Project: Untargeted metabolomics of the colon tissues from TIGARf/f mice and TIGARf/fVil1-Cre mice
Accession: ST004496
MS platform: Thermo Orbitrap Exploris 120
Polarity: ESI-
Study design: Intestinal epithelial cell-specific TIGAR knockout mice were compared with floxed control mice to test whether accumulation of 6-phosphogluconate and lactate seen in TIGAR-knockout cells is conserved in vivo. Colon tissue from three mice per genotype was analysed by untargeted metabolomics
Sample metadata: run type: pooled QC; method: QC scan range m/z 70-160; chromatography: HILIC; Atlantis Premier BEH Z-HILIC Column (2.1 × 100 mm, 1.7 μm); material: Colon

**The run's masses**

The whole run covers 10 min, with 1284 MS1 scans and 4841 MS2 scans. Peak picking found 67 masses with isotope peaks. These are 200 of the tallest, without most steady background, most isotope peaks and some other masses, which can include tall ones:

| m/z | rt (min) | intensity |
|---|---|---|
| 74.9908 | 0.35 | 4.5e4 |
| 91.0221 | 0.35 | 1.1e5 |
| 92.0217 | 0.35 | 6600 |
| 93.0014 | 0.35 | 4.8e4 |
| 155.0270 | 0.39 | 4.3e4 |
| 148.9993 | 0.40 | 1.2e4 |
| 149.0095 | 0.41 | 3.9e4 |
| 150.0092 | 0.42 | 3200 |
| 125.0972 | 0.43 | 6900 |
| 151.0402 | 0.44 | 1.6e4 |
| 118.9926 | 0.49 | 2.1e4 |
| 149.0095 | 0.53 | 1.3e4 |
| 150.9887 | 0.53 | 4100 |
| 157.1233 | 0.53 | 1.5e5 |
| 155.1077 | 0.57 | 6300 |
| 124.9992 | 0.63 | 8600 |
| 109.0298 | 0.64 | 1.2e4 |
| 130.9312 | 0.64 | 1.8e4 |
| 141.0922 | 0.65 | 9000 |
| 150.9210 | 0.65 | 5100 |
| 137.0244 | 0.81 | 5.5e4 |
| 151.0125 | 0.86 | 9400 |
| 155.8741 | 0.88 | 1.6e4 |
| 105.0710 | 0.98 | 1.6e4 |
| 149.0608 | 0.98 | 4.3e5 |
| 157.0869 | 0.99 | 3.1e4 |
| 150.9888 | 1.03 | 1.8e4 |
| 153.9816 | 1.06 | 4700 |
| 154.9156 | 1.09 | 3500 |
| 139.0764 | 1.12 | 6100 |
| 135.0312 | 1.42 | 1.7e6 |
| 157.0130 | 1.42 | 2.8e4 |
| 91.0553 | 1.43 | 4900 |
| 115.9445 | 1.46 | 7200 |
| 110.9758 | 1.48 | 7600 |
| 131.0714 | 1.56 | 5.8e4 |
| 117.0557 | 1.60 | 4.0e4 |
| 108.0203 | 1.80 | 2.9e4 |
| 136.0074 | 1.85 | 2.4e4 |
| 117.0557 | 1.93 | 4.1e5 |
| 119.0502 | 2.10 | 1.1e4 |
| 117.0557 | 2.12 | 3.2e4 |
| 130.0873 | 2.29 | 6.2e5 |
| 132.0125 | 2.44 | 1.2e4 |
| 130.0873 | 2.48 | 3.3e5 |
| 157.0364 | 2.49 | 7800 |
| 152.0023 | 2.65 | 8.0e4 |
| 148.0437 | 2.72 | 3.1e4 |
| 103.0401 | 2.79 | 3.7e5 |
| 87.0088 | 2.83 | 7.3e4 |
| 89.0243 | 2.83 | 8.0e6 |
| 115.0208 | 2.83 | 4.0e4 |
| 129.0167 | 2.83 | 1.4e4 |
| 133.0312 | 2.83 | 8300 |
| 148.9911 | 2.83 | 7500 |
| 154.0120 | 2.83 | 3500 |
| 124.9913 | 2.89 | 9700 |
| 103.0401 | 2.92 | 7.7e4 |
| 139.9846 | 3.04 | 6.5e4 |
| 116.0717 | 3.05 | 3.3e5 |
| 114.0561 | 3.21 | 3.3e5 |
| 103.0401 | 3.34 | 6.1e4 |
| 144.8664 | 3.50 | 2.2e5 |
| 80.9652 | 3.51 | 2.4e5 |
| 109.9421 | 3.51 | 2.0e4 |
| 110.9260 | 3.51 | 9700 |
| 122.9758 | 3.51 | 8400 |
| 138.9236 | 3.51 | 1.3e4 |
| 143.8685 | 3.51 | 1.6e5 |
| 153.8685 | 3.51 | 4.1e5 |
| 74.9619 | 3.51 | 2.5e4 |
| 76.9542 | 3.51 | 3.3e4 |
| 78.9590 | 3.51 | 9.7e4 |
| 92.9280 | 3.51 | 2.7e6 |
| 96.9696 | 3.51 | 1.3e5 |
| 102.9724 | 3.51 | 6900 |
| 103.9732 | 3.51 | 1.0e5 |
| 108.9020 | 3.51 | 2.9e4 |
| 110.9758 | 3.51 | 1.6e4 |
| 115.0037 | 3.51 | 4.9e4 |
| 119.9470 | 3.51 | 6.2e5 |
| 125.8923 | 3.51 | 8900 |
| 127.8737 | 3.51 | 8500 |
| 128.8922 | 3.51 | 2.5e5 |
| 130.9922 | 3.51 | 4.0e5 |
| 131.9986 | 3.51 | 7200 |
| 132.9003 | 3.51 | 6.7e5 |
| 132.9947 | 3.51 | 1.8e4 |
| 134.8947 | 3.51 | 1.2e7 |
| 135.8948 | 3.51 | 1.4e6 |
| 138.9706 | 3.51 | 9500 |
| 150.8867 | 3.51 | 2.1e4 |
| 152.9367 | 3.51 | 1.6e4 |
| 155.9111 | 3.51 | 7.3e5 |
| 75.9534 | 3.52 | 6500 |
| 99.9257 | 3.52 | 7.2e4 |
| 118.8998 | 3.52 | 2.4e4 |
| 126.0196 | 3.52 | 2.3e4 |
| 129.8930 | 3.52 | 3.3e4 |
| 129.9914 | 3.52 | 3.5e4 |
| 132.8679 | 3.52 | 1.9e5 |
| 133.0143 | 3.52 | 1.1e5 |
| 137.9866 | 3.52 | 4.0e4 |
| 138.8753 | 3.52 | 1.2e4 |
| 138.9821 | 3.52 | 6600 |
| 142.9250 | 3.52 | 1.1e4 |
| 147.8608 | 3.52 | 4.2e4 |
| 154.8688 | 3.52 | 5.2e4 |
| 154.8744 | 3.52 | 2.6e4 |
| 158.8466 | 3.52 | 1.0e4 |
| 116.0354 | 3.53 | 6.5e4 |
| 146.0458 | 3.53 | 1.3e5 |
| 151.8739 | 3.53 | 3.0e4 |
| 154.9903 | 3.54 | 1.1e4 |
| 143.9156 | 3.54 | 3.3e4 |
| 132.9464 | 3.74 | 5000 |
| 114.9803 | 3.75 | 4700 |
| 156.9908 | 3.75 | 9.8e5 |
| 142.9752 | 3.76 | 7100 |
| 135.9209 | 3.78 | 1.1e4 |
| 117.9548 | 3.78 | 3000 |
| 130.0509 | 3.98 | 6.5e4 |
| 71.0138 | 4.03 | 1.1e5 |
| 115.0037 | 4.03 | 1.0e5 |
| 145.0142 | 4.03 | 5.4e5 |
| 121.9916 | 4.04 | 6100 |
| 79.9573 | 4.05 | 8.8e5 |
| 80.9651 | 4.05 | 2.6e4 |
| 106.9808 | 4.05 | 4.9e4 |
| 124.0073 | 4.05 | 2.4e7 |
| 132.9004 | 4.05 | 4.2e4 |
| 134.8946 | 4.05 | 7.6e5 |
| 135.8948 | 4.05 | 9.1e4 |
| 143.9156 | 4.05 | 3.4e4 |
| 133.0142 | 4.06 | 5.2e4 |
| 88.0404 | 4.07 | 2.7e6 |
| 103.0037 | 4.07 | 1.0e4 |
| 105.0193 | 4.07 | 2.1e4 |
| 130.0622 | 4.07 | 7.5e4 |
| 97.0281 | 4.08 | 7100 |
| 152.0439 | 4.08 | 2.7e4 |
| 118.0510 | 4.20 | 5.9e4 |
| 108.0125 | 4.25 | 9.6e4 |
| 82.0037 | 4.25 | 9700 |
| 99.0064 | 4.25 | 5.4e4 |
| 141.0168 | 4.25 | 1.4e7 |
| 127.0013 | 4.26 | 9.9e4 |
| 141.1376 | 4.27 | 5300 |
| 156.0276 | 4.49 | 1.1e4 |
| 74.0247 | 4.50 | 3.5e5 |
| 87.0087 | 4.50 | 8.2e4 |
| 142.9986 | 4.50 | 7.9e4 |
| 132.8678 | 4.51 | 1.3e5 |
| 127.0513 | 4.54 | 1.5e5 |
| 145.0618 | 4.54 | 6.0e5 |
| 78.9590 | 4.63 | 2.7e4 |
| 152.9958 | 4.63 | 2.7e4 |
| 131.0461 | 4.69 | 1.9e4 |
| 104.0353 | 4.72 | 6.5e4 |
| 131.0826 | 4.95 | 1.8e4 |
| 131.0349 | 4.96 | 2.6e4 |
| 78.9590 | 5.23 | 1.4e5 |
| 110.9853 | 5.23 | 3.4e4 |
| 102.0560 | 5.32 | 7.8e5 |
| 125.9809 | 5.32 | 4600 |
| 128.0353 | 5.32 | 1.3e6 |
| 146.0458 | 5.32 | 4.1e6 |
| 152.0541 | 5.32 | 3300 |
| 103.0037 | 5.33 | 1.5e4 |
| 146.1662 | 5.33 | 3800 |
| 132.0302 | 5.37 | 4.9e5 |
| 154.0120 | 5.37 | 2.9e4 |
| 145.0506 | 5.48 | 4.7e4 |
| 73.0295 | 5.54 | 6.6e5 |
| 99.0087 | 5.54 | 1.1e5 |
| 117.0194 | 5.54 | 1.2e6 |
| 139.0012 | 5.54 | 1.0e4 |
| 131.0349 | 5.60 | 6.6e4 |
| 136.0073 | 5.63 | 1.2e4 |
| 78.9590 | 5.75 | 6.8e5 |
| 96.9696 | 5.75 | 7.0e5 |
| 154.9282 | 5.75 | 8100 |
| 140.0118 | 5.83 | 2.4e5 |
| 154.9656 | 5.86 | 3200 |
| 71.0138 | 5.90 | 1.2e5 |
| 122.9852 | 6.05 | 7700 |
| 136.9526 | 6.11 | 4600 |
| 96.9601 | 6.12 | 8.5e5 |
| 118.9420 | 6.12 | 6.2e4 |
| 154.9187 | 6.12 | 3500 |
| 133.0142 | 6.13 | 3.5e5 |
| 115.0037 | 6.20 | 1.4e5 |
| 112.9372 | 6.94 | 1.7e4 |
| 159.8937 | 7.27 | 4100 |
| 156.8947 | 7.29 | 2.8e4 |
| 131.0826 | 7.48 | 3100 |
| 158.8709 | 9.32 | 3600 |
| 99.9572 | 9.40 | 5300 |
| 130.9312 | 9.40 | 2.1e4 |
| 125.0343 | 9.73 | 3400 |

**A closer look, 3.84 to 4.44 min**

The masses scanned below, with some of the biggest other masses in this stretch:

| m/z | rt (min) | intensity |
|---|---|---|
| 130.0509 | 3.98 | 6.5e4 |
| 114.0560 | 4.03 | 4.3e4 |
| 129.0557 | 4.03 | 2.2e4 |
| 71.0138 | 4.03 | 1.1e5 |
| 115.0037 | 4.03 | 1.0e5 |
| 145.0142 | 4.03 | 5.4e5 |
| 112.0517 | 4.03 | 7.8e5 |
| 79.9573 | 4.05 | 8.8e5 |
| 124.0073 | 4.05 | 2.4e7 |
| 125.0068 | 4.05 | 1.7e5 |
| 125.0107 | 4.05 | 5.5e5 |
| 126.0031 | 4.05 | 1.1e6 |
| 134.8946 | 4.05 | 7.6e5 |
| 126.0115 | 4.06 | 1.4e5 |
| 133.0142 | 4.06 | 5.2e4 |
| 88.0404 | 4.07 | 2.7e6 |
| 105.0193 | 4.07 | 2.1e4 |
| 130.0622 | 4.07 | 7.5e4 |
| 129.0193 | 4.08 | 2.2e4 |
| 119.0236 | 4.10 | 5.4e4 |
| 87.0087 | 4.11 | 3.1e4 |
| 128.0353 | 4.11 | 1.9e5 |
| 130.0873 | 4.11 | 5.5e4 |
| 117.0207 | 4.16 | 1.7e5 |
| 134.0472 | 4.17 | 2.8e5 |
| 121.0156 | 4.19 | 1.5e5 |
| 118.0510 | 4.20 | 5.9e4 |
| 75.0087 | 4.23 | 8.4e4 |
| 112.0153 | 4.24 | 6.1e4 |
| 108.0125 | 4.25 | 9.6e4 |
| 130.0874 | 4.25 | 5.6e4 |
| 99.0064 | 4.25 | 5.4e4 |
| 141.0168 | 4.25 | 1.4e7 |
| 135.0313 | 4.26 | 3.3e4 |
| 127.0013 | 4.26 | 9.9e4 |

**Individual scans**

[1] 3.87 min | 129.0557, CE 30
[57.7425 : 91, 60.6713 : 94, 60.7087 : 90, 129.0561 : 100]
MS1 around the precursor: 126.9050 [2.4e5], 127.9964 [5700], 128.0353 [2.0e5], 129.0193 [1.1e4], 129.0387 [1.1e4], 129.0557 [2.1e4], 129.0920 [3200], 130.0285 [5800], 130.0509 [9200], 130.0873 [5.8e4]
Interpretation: Best ion formula, uncertain: C6H9O3-. This scan alone may not settle the call. Some main peaks are unassigned, so the spectrum may be mixed. The spectrum may be mixed.

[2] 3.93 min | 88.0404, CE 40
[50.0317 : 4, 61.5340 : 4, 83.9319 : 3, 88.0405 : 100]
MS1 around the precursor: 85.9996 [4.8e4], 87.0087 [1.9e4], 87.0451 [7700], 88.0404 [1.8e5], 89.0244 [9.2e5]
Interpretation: Best ion formula, uncertain: C3H6NO2-. May be an in-source fragment.

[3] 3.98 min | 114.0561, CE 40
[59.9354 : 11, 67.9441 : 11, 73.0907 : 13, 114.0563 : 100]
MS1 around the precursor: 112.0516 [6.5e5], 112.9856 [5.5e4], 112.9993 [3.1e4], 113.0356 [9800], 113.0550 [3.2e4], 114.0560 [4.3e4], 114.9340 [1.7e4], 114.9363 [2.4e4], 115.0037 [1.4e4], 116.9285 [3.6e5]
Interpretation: Composition C5H8NO2-; not identified further. This scan alone may not settle the call.

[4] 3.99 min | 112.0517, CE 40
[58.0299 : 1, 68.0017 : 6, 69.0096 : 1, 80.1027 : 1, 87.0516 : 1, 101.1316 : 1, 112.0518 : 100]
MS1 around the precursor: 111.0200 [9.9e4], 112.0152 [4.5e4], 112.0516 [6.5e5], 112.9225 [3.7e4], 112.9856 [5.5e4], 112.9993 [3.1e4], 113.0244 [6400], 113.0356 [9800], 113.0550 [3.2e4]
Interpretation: Likely formula C4H7N3O ([M-H]-, ion C4H6N3O-).
Possible structures for C4H7N3O [M-H]- (probability):
- Creatinine, CN1CC(=O)NC1=N: 16%
- 3-cyano-1,1-dimethylurea, CN(C)C(=O)NC#N: 16%
- other: 68%

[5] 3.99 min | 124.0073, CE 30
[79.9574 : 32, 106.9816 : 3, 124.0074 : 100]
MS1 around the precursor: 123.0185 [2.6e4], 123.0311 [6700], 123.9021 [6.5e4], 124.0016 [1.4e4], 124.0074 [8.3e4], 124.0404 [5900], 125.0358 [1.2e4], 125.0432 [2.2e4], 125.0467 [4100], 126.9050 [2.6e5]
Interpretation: [M-H]- of C2H7NO3S: Taurine, NCCS(=O)(=O)O.
Possible structures for C2H7NO3S [M-H]- (probability):
- Taurine, NCCS(=O)(=O)O: 93%
- other: 7%

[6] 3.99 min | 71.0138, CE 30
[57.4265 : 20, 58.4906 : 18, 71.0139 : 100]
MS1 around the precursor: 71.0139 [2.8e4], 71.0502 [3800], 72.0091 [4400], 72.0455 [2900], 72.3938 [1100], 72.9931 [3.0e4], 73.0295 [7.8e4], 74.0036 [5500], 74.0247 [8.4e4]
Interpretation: Composition C3H3O2-; not identified further. May be an in-source fragment.

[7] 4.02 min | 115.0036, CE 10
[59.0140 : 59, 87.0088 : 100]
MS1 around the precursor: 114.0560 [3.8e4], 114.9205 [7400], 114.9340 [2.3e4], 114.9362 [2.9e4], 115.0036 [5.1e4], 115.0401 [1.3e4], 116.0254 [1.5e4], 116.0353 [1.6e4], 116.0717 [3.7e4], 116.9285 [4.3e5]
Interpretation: Composition C4H3O4-; not identified further. May be an in-source fragment.

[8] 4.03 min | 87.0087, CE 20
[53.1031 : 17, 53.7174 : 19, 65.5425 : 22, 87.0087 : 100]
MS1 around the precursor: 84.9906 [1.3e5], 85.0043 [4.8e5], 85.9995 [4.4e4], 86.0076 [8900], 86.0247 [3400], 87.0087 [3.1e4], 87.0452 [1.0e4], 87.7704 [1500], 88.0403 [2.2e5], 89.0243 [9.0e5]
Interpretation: Best ion formula, uncertain: C3H3O3-. This ion alone may not settle the call.

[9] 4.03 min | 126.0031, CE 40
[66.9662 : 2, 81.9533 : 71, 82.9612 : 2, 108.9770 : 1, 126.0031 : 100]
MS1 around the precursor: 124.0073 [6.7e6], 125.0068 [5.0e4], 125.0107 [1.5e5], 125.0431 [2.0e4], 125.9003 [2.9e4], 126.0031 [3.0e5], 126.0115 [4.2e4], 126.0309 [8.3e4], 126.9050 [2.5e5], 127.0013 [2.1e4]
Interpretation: Likely inorganic or metal-containing ion.

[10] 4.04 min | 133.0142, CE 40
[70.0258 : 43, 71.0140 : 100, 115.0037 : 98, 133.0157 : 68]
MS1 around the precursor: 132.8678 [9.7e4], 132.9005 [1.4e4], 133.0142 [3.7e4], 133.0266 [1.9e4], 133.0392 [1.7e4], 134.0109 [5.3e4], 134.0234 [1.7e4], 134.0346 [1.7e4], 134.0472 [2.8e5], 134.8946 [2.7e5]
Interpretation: Composition C4H5O5-; not identified further.

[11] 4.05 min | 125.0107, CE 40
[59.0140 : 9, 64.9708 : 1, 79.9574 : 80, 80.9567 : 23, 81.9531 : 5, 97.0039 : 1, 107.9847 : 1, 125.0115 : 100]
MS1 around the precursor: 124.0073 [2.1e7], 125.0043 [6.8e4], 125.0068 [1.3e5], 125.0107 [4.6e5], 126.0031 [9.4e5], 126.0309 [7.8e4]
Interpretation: [M-H]- of C2H7NO3S: Taurine, NCCS(=O)(=O)O. The selected precursor is its M+1 isotope peak.

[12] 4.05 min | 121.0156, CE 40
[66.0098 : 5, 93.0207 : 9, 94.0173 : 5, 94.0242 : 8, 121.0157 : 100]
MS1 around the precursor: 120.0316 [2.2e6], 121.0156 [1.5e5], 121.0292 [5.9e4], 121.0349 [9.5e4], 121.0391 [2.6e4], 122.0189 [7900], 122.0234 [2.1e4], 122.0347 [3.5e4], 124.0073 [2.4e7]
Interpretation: Precursor loses CO to 93.0207. Best ion formula, uncertain: C4HN4O-. The spectrum may be mixed.

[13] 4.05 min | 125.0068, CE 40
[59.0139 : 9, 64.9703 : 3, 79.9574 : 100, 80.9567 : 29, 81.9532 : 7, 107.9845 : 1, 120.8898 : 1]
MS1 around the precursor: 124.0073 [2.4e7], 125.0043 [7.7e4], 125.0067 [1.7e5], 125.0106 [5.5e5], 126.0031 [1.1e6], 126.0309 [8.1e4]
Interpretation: Likely inorganic or metal-containing ion. The spectrum may be mixed.

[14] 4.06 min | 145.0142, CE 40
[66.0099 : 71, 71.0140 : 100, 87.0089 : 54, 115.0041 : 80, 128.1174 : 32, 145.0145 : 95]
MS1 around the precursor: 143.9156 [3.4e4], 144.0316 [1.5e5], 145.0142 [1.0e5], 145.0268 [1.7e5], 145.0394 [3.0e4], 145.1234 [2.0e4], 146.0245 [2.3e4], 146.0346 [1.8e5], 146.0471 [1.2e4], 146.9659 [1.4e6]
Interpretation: Likely formula C5H6O5 ([M-H]-, ion C5H5O5-).
Possible structures for C5H6O5 [M-H]- (probability):
- Dehydro-arabinono-1,4-lactone, O=C1OC(CO)C(O)=C1O: 6%
- 3-(hydroxymethyl)-1,4-dioxane-2,5-dione, O=C1COC(=O)C(CO)O1: 4%
- other: 90%

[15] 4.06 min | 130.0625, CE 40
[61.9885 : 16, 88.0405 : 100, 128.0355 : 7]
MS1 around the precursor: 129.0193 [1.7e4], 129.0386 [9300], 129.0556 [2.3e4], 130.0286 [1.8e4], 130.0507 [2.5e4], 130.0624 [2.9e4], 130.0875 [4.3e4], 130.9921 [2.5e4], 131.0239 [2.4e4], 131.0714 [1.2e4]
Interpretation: Best ion formula, uncertain: C4H8N3O2-. The spectrum may be mixed.

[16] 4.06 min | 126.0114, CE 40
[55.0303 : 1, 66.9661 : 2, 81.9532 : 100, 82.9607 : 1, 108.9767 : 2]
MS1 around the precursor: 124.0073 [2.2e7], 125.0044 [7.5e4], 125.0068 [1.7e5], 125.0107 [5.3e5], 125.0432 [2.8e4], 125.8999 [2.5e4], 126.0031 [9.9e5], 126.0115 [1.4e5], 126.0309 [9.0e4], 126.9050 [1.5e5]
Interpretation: Likely inorganic or metal-containing ion. The spectrum may be mixed.

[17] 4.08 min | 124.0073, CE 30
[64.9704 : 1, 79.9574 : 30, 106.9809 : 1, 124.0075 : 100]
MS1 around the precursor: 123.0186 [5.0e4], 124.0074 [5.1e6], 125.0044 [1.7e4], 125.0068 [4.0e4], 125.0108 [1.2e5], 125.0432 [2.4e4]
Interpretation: [M-H]- of C2H7NO3S: Taurine, NCCS(=O)(=O)O. Likely class: Organic sulfonic acids and derivatives.
Possible structures for C2H7NO3S [M-H]- (probability):
- Taurine, NCCS(=O)(=O)O: 97%
- other: 3%

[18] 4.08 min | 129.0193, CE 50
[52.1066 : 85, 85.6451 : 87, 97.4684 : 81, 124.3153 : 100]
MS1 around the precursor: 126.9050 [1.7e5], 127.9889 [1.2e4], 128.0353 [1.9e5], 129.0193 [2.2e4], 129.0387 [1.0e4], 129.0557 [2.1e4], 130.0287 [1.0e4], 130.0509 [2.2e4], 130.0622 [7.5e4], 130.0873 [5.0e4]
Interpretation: Best ion formula, uncertain: C5H5O4-. This ion alone may not settle the call. Some main peaks are unassigned, so the spectrum may be mixed. The spectrum may be mixed.

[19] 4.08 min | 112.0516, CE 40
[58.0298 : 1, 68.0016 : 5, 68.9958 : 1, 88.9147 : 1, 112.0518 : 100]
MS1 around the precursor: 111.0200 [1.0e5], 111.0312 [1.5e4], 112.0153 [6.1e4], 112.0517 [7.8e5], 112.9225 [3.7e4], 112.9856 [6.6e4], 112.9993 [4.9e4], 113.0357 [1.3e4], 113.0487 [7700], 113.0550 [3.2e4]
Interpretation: Likely formula C4H7N3O ([M-H]-, ion C4H6N3O-).
Possible structures for C4H7N3O [M-H]- (probability):
- 3-cyano-1,1-dimethylurea, CN(C)C(=O)NC#N: 10%
- Creatinine, CN1CC(=O)NC1=N: 10%
- other: 80%

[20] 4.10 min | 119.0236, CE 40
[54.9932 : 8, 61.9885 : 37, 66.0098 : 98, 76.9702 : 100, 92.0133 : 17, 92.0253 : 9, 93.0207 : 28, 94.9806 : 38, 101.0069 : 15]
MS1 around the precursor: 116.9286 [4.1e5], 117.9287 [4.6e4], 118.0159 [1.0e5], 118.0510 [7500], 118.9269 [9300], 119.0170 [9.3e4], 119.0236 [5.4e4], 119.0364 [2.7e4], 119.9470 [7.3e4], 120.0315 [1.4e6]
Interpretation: Unassigned. The spectrum may be mixed.

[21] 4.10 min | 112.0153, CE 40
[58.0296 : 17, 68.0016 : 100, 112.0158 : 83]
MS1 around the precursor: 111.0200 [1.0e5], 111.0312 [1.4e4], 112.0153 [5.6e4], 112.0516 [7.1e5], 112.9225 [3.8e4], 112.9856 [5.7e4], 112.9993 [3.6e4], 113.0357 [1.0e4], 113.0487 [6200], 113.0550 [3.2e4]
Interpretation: Likely formula C3H3N3O2 ([M-H]-, ion C3H2N3O2-).

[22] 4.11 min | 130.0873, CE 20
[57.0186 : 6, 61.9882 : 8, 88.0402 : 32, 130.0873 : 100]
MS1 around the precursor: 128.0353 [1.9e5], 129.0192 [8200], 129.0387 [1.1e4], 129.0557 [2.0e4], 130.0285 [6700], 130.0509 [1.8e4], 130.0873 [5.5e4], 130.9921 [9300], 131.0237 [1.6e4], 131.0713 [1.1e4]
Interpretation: Composition C6H12NO2-; not identified further.

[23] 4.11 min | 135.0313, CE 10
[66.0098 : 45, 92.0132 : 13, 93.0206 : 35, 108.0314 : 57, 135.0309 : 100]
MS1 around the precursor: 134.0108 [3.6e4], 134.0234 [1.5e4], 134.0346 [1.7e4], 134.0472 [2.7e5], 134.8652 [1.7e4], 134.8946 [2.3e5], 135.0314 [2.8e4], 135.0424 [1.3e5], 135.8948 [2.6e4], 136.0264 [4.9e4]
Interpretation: Precursor loses C2H2O to 93.0206. Composition C5H3N4O-; not identified further. The spectrum may be mixed.

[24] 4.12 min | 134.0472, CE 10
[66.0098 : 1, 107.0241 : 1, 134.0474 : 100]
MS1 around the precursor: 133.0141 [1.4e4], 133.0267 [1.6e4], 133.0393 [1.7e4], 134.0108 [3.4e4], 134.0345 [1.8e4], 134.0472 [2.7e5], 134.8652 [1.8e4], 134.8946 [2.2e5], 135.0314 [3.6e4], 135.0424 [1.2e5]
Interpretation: Composition C5H4N5-; not identified further.

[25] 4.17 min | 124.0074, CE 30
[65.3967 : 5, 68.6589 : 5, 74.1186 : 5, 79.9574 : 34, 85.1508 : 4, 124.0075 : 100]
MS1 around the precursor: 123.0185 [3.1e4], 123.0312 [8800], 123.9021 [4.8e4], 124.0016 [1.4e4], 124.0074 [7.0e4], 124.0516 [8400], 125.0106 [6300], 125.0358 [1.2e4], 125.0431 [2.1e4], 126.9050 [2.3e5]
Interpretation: Likely formula C2H7NO3S ([M-H]-, ion C2H6NO3S-). This scan alone may not settle the call. The spectrum may be mixed.
Possible structures for C2H7NO3S [M-H]- (probability):
- Taurine, NCCS(=O)(=O)O: 23%
- dimethylsulfamic acid, CN(C)S(=O)(=O)O: 6%
- other: 71%

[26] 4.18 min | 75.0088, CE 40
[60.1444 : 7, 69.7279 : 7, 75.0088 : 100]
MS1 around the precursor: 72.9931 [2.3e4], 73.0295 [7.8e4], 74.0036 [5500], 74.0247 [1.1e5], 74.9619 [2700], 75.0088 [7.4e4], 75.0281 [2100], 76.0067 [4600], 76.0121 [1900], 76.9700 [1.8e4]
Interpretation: Best ion formula, uncertain: C2H3O3-. This ion alone may not settle the call.

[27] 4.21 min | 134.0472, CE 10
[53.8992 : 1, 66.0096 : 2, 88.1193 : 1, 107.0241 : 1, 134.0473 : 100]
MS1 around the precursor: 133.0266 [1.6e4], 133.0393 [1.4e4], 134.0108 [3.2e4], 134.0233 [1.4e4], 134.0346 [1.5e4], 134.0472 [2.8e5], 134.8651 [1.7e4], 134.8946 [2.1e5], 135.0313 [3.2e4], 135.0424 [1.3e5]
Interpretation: Composition C5H4N5-; not identified further.

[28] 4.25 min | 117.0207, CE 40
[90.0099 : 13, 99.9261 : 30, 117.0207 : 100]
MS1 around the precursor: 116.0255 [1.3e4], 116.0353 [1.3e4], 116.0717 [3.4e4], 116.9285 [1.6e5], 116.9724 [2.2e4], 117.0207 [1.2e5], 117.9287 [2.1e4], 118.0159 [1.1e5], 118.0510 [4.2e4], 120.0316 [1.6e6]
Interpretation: Likely inorganic or metal-containing ion. The spectrum may be mixed.

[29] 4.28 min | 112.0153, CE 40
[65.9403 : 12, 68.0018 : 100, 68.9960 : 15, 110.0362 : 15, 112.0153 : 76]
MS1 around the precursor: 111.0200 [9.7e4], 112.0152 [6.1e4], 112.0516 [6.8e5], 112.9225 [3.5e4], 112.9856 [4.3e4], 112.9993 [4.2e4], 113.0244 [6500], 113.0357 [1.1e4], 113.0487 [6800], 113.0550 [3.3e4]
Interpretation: Best ion formula, uncertain: C3H2N3O2-. The spectrum may be mixed.

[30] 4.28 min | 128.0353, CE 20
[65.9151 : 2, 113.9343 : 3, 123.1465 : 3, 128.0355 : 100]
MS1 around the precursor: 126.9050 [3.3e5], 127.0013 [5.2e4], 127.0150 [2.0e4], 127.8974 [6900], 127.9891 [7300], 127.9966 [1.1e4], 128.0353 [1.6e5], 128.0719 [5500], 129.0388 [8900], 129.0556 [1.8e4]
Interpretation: Best ion formula, uncertain: C5H6NO3-.

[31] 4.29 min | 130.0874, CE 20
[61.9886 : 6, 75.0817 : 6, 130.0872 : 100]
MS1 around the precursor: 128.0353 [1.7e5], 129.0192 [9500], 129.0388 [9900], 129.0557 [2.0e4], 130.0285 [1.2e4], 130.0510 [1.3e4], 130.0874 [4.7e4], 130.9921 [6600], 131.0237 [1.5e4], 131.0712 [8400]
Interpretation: Composition C6H12NO2-; not identified further. This scan alone may not settle the call.

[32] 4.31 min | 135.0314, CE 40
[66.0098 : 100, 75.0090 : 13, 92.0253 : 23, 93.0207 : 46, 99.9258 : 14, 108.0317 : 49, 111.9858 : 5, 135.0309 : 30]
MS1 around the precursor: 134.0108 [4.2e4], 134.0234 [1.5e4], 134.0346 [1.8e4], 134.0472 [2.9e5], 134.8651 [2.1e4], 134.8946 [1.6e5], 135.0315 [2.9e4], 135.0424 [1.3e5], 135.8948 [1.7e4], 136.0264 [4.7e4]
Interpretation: Composition C5H3N4O-; not identified further.

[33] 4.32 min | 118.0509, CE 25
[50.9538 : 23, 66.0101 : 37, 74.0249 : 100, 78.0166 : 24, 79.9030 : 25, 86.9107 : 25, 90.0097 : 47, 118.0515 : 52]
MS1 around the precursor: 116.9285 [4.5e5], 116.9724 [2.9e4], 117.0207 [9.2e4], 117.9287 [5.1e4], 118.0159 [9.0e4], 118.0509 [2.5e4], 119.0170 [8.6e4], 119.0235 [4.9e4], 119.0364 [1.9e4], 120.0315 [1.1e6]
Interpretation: Tentatively threonine, CC(O)C(N)C(=O)O or a related isomer (C4H9NO3, [M-H]-). The spectrum may be mixed.

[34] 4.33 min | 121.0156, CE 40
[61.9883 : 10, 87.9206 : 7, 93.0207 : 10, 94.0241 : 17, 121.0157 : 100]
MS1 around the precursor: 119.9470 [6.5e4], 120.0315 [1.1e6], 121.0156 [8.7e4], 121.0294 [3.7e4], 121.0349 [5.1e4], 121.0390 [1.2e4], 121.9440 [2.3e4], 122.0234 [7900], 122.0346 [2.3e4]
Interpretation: Precursor loses CO to 93.0207. Best ion formula, uncertain: C4HN4O-. This scan alone may not settle the call. The spectrum may be mixed.

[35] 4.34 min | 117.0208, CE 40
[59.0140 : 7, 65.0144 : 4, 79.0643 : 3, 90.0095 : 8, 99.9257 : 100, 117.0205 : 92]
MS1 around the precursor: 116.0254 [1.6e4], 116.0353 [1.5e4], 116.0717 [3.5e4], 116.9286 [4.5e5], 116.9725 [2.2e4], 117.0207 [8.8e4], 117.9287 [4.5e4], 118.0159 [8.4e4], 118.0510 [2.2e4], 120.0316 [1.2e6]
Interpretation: Likely inorganic or metal-containing ion. This scan alone may not settle the call. The spectrum may be mixed.

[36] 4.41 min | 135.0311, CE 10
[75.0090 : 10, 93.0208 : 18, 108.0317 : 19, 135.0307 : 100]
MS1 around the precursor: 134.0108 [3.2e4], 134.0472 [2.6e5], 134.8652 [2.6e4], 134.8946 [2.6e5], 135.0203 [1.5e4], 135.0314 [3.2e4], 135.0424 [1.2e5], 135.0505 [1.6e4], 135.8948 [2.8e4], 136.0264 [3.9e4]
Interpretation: Precursor loses C2H2O to 93.0208. Composition C5H3N4O-; not identified further. This scan alone may not settle the call. The spectrum may be mixed.

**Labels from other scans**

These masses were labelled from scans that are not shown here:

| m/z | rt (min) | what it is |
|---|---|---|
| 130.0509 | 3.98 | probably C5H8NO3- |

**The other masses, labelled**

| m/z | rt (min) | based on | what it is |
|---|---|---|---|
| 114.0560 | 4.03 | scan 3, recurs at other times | probably C5H8NO2- (perhaps background, or a peak's tail) |
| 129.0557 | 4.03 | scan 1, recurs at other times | tentatively C6H9O3- (the spectrum may be mixed) (perhaps background, or a peak's tail) |
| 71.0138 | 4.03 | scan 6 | probably C3H3O2- |
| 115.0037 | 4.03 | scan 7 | probably C4H3O4- |
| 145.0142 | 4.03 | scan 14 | probably C5H6O5 [M-H]- |
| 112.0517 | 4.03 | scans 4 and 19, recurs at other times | probably C4H7N3O [M-H]- (perhaps background, or a peak's tail) |
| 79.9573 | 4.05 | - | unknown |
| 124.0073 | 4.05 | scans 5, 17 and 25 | Taurine, C2H7NO3S [M-H]- |
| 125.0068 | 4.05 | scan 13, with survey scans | probably an isotope peak of 124.0073 |
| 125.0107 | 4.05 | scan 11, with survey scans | probably an isotope peak of 124.0073 |
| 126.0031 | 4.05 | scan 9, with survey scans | probably an isotope peak of 124.0073 |
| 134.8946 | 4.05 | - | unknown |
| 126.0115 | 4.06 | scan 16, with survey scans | probably an isotope peak of 124.0073 |
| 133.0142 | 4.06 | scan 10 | C4H5O5- |
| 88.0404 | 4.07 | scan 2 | tentatively C3H6NO2- |
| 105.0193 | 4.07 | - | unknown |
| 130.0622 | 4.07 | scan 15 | tentatively C4H8N3O2- (the spectrum may be mixed) |
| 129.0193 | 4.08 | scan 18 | tentatively C5H5O4- (the spectrum may be mixed) |
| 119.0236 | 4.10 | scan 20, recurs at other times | unknown (perhaps background, or a peak's tail) |
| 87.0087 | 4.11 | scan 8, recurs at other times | tentatively C3H3O3- (perhaps background, or a peak's tail) |
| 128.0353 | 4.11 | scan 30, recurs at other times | tentatively C5H6NO3- (perhaps background, or a peak's tail) |
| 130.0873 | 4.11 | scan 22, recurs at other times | C6H12NO2- (perhaps background, or a peak's tail) |
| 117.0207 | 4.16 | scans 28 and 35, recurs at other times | probably an inorganic or metal-containing ion (perhaps background, or a peak's tail) |
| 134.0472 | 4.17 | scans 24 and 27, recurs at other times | C5H4N5- (perhaps background, or a peak's tail) |
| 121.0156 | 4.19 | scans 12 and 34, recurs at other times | tentatively C4HN4O- (the spectrum may be mixed) (perhaps background, or a peak's tail) |
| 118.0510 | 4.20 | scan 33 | tentatively threonine or an isomer, C4H9NO3 [M-H]- (the spectrum may be mixed) |
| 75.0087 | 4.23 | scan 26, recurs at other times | tentatively C2H3O3- (perhaps background, or a peak's tail) |
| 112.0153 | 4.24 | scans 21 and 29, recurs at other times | probably C3H3N3O2 [M-H]- (perhaps background, or a peak's tail) |
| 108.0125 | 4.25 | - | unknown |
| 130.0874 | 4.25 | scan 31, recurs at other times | probably C6H12NO2- (perhaps background, or a peak's tail) |
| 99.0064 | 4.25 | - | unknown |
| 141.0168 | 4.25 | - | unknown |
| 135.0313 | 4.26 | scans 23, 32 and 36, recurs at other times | C5H3N4O- (the spectrum may be mixed) (perhaps background, or a peak's tail) |
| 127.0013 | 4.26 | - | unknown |